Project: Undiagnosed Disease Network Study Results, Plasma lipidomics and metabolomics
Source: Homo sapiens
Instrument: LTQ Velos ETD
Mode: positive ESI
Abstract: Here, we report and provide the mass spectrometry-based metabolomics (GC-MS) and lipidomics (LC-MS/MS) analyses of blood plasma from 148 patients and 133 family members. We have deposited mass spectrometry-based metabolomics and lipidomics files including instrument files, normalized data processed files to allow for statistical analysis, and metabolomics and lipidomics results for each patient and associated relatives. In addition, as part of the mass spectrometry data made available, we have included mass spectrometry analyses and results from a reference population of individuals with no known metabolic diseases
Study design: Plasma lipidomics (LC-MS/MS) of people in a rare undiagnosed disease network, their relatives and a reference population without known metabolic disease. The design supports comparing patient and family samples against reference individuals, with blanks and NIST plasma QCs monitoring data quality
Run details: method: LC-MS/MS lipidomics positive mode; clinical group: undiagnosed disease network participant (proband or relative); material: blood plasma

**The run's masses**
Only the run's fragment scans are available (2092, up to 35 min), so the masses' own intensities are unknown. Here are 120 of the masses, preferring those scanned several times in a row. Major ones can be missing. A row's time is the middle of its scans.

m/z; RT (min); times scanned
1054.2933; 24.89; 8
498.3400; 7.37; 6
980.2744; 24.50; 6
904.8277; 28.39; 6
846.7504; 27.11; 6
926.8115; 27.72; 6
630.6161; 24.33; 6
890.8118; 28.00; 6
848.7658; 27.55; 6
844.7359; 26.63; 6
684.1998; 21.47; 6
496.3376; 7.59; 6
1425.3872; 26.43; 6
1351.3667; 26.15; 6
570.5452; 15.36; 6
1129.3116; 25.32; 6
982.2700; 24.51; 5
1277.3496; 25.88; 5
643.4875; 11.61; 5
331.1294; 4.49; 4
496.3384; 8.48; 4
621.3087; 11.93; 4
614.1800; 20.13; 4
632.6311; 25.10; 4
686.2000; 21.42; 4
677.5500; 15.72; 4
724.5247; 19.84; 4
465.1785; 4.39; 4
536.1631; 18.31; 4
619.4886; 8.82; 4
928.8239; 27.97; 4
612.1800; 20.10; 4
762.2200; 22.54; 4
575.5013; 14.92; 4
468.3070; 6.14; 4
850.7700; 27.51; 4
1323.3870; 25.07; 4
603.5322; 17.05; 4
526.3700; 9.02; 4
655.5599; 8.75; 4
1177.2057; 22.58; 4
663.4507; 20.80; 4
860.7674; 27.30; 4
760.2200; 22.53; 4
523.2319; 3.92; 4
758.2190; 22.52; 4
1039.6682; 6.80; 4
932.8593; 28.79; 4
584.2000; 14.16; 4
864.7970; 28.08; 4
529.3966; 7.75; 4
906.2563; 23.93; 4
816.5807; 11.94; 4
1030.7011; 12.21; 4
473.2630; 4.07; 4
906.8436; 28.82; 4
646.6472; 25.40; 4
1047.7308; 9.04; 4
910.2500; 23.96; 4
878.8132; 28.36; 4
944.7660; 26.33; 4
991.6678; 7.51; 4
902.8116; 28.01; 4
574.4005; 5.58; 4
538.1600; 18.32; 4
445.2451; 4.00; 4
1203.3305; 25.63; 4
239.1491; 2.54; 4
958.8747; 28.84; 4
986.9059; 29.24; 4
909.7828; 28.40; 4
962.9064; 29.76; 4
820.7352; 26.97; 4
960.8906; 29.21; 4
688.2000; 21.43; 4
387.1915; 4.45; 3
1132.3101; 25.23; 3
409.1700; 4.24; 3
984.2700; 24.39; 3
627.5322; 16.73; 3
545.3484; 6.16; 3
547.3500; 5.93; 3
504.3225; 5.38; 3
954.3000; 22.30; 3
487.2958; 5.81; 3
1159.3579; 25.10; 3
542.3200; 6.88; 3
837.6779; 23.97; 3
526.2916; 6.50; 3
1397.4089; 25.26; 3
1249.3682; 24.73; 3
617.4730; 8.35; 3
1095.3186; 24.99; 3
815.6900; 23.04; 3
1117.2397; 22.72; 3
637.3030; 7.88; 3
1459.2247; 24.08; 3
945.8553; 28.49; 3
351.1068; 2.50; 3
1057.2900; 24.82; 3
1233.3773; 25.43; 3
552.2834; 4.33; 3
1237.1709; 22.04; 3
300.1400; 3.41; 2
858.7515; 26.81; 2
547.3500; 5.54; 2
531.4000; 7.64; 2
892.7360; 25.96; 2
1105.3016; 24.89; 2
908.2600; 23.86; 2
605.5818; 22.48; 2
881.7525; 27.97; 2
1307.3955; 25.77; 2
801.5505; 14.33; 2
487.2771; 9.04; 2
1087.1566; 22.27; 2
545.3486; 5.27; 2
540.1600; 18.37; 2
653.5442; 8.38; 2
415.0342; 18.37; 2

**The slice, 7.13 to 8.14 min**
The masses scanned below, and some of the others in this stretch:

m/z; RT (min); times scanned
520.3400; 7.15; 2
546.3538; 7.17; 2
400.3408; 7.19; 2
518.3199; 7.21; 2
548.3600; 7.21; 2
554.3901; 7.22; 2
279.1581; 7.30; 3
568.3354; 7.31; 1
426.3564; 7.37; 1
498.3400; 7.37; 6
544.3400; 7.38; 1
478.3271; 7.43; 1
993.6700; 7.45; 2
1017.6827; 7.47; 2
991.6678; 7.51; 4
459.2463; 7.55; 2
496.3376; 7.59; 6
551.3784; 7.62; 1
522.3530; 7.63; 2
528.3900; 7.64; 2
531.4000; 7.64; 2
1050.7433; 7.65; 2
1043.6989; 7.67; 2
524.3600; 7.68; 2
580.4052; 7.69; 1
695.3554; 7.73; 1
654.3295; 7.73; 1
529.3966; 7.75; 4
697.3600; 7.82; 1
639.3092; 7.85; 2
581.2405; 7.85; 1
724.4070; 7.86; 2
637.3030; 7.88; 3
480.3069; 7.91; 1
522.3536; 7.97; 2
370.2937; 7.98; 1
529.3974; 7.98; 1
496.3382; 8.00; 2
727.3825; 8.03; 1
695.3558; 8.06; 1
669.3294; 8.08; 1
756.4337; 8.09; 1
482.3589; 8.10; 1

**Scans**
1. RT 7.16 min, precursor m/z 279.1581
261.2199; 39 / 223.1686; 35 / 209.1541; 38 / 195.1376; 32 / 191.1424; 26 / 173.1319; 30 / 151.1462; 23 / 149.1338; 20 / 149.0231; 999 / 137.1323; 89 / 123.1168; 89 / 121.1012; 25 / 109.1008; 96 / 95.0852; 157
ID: Likely formula C16H22O4 ([M+H]+, ion C16H23O4+). Class: Benzene and substituted derivatives.
Fragment ions: 149.0231: C8H5O3+ | 137.1323: C10H17+ | 123.1168: C9H15+ | 109.1008: C8H13+ | 95.0852: C7H11+

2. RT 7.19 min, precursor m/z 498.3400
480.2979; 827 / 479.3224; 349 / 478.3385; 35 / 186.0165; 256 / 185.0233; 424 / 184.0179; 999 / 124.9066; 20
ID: Ion formula probably C27H48NO7+. A better scan would help confirm this. Some main peaks are unassigned, so the spectrum may be mixed.

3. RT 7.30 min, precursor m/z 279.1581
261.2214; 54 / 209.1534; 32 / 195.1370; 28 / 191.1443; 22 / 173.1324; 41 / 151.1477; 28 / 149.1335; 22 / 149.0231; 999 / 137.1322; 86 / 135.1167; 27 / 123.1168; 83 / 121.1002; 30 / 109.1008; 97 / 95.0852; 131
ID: Likely formula C16H22O4 ([M+H]+, ion C16H23O4+). Class: Benzene and substituted derivatives.
Fragment ions: 173.1324: C13H17+ | 149.0231: C8H5O3+ | 137.1322: C10H17+ | 123.1168: C9H15+ | 109.1008: C8H13+ | 95.0852: C7H11+

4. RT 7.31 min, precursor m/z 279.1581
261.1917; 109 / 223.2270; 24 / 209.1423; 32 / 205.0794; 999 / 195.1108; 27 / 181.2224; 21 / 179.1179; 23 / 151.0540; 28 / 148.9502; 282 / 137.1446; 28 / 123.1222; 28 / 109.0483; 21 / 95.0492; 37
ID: The ion is C16H23O4+. A better scan would help confirm this. Some main peaks are unassigned, so the spectrum may be mixed.

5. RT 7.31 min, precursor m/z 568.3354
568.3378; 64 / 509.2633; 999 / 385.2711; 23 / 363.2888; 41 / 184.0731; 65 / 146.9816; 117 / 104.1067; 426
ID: Likely formula C28H52NO7P ([M+Na]+, ion C28H52NNaO7P+). Class: Glycerophospholipids.
Fragment ions: 568.3378: C28H52NNaO7P+ precursor | 509.2633: C25H43NaO7P+ loss of C3H9N | 363.2888: C23H39O3+ | 146.9816: C2H5NaO4P+ | 104.1067: C5H14NO+

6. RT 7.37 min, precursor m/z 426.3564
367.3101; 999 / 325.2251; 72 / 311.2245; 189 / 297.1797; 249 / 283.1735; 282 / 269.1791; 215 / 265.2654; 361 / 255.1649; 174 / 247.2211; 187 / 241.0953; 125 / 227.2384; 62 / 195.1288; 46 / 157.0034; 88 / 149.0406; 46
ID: Ion formula probably C25H48NO4+. A better scan would help confirm this.

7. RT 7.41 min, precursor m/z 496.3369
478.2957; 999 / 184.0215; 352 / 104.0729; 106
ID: The ion is C24H51NO7P+. A better scan would help confirm this. Some main peaks are unassigned, so the spectrum may be mixed.

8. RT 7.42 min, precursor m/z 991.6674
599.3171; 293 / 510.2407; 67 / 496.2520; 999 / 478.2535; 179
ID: The ion is C48H101N2O14P2+. A better scan would help confirm this.

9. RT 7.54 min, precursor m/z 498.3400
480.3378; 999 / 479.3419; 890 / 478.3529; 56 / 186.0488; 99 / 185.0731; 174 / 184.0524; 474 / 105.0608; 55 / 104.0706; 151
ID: Ion formula probably C27H48NO7+. A better scan would help confirm this. Some main peaks are unassigned, so the spectrum may be mixed.

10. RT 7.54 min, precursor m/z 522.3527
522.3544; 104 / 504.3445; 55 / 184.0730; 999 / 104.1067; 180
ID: Fragments are those of a lysophosphatidylcholine. Mass fits LPC 18:1, C26H52NO7P, as [M+H]+.
Fragment ions: 522.3544: C26H53NO7P+ precursor | 504.3445: C26H51NO6P+ loss of H2O | 184.0730: C5H15NO4P+ | 104.1067: C5H14NO+

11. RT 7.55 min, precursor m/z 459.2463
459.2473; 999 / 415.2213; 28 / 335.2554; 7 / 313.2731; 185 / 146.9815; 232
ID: Tentatively C=COP(=O)(O)OCC(O)COC(=O)CCCCCCCCCCCCCCC or a related isomer (C21H41O7P, [M+Na]+). Class: Glycerophospholipids.
Structure candidates for C21H41O7P [M+Na]+, most likely first: C=COP(=O)(O)OCC(O)COC(=O)CCCCCCCCCCCCCCC: 0.25 | CCCCCCCCCCCCCCCC(=O)OCC(O)COP1(=O)OCCO1 (in silico): 0.10 | other: 0.65
Fragment ions: 459.2473: C21H41NaO7P+ precursor | 313.2731: C19H37O3+ | 146.9815: C2H5NaO4P+

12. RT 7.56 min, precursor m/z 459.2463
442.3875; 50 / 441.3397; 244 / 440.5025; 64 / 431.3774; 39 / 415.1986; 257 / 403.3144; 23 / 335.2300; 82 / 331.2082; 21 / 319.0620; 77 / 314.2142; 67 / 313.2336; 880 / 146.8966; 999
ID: Ion formula probably C21H41NaO7P+. A better scan would help confirm this.

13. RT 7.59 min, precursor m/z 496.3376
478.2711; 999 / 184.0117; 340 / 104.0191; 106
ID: The ion is C24H51NO7P+. A better scan would help confirm this. Some main peaks are unassigned, so the spectrum may be mixed.

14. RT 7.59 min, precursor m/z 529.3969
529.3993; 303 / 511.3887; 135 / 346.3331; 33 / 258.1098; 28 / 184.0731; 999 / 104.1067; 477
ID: Tentative formulas, best first: C25H58N2O7P+, score 0.45. Losses from the precursor: H2O to 511.3887. Small ions: 104.1067 C5H14NO+.

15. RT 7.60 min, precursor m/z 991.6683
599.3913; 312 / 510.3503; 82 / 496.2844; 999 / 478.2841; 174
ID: The ion is C48H101N2O14P2+. A better scan would help confirm this.
Fragment ions: 496.2844: C33H38NO3+

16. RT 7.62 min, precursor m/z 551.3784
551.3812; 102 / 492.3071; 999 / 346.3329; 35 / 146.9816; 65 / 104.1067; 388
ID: Losses from the precursor: C3H9N to 492.3071. Small ions: 104.1067 C5H14NO+.

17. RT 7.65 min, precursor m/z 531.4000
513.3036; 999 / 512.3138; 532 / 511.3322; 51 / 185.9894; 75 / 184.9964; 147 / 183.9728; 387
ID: Ion formula probably C33H55O5+. A better scan would help confirm this. Some main peaks are unassigned, so the spectrum may be mixed.

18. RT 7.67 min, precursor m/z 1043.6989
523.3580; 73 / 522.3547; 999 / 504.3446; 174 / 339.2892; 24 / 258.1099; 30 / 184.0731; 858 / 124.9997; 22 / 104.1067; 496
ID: Appears at about the same time as scan 10, and together they fit one molecule, C26H52NO7P, as [M+H]+ there and [2M+H]+ here. That would make the ion C52H105N2O14P2+.
Fragment ions: 184.0731: C5H15NO4P+ | 104.1067: C5H14NO+

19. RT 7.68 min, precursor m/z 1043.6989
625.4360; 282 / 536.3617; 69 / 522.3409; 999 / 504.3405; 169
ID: Appears at about the same time as scan 10, and together they fit one molecule, C26H52NO7P, as [M+H]+ there and [2M+H]+ here. So this ion is probably C52H105N2O14P2+.

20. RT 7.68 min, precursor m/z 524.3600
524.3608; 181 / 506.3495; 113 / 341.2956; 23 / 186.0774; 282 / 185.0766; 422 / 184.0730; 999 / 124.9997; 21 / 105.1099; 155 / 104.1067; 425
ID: The ion is C26H53NO7P+. Class: Glycerophospholipids. The selected precursor is its M+2 isotope peak.

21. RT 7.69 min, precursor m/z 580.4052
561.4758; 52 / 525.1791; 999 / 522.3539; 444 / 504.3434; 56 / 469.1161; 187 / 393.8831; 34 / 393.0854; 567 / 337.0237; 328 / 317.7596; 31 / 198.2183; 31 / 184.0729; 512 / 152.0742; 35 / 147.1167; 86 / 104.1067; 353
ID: Ion formula probably C28H59N3O7P+. A better scan would help confirm this. Some main peaks are unassigned, so the spectrum may be mixed.

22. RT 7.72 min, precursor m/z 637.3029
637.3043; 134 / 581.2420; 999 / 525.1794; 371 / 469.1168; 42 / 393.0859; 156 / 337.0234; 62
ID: Tentative formulas, best first: C29H49O15+, score 0.66. The first would be C29H48O15 as [M+H]+. If C29H49O15+: peaks explained: 581.2420 C25H41O15+, 525.1794 C21H33O15+, 469.1168 C17H25O15+, 393.0859 C11H21O15+. Losses from the precursor: C4H8 to 581.2420.

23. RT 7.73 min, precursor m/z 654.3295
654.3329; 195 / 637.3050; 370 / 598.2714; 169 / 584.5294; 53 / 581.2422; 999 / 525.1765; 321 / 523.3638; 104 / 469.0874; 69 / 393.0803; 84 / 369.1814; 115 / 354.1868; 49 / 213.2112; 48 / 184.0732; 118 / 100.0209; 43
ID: Ion formula probably C33H54NO8P2+.
Structure candidates for C33H50O8P2 [M+NH4]+, most likely first: CC(C)(C)c1ccc(OP2(=O)OCC3(CO2)COP(=O)(Oc2ccc(C(C)(C)C)cc2C(C)(C)C)OC3)c(C(C)(C)C)c1: 0.33 | other: 0.67
Fragment ions: 654.3329: C33H54NO8P2+ precursor | 637.3050: C33H51O8P2+ loss of NH3 | 598.2714: C29H46NO8P2+ loss of C4H8 | 581.2422: C29H43O8P2+ loss of C4H11N | 525.1765: C25H35O8P2+ | 369.1814: C19H30O5P+ | 184.0732: C5H15NO4P+

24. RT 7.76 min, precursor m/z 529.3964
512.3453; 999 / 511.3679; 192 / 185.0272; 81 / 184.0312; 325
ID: Ion formula probably C32H53N2O4+. A better scan would help confirm this. Some main peaks are unassigned, so the spectrum may be mixed.

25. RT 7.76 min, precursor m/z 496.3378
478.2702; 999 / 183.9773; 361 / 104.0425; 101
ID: Ion formula probably C24H51NO7P+. Possibly formed in the source. Some main peaks are unassigned, so the spectrum may be mixed.

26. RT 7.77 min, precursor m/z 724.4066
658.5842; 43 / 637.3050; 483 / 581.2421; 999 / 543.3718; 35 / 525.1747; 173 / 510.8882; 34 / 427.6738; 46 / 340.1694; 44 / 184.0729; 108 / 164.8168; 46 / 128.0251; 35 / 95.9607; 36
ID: Tentative formulas, best first: C32H63NNaO15+, score 0.08.

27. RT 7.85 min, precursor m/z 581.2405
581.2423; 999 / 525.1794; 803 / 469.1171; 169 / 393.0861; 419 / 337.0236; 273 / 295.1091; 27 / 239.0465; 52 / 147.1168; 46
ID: Losses from the precursor: C4H8 to 525.1794. Small ions: 147.1168 C11H15+.

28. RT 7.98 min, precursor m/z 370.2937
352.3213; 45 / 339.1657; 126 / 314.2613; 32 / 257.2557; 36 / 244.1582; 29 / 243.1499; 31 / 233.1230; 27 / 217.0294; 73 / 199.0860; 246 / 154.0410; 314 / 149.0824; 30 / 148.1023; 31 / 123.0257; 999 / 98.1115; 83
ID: Ion formula probably C21H40NO4+. A better scan would help confirm this. Some main peaks are unassigned, so the spectrum may be mixed.

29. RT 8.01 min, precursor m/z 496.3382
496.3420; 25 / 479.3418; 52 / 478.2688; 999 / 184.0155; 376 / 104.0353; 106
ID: Ion formula probably C24H51NO7P+. Possibly formed in the source. Some main peaks are unassigned, so the spectrum may be mixed.

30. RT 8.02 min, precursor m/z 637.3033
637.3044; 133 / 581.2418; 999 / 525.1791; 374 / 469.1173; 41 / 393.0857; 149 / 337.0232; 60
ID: Ion formula probably C33H51O8P2+. Another ion of the same compound would help confirm this.
Fragment ions: 637.3044: C33H51O8P2+ precursor | 581.2418: C29H43O8P2+ loss of C4H8 | 525.1791: C25H35O8P2+ | 469.1173: C21H27O8P2+ | 393.0857: C15H23O8P2+ | 337.0232: C11H15O8P2+

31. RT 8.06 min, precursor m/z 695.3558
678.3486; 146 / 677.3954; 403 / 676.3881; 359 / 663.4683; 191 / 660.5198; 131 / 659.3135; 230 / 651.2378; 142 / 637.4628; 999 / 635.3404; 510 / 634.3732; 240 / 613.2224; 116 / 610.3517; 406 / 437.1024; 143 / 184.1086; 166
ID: Ion formula probably C35H57N2O8P2+. Another ion of the same compound would help confirm this.

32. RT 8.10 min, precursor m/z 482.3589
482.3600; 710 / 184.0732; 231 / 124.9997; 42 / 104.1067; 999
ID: Likely the lipid LPC O-16:0 (C24H52NO6P, [M+H]+).
Fragment ions: 482.3600: C24H53NO6P+ precursor | 184.0732: C5H15NO4P+ | 124.9997: C2H6O4P+ | 104.1067: C5H14NO+

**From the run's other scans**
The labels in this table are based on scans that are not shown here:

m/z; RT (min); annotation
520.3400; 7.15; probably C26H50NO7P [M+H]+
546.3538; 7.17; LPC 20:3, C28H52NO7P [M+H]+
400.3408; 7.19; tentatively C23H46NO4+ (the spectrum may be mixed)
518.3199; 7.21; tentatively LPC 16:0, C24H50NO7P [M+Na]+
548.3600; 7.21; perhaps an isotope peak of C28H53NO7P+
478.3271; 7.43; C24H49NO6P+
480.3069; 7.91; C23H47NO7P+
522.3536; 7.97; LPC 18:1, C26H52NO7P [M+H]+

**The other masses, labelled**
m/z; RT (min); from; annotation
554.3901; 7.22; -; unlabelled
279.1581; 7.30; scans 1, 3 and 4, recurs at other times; probably C16H22O4 [M+H]+ (perhaps background, or a peak's tail)
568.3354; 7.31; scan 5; probably C28H52NO7P [M+Na]+
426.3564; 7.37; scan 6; tentatively C25H48NO4+
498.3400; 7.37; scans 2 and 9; tentatively C27H48NO7+ (the spectrum may be mixed)
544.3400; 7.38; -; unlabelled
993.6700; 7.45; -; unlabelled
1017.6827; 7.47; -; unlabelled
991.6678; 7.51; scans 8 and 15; probably C48H101N2O14P2+
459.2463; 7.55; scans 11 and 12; tentatively C=COP(=O)(O)OCC(O)COC(=O)CCCCCCCCCCCCCCC or an isomer, C21H41O7P [M+Na]+
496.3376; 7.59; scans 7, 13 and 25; probably C24H51NO7P+ (the spectrum may be mixed)
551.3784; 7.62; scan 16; unlabelled
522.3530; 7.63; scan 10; LPC 18:1, C26H52NO7P [M+H]+
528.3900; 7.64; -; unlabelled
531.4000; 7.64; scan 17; tentatively C33H55O5+ (the spectrum may be mixed)
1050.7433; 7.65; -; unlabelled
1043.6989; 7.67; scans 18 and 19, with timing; probably [2M+H]+ of the molecule that gives 522.3530 (LPC 18:1)
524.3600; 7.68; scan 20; perhaps an isotope peak of C26H53NO7P+
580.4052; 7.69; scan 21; tentatively C28H59N3O7P+ (the spectrum may be mixed)
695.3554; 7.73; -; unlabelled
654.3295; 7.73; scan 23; tentatively C33H54NO8P2+
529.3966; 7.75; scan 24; tentatively C32H53N2O4+ (the spectrum may be mixed)
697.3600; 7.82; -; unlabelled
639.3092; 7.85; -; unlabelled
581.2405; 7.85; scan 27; unlabelled
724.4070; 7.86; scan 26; unlabelled
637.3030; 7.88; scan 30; tentatively C33H51O8P2+
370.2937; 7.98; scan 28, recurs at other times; tentatively C21H40NO4+ (the spectrum may be mixed) (perhaps background, or a peak's tail)
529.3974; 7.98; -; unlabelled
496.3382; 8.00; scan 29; tentatively C24H51NO7P+ (the spectrum may be mixed)
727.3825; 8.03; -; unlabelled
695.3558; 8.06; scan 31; tentatively C35H57N2O8P2+
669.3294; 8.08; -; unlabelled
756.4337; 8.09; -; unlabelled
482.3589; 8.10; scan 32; likely LPC O-16:0, C24H52NO6P [M+H]+

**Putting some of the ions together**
- At 7.63 min, 2 masses probably come from one molecule, LPC 18:1 (C26H52NO7P): 522.3530 [M+H]+ and 1043.6989 [2M+H]+.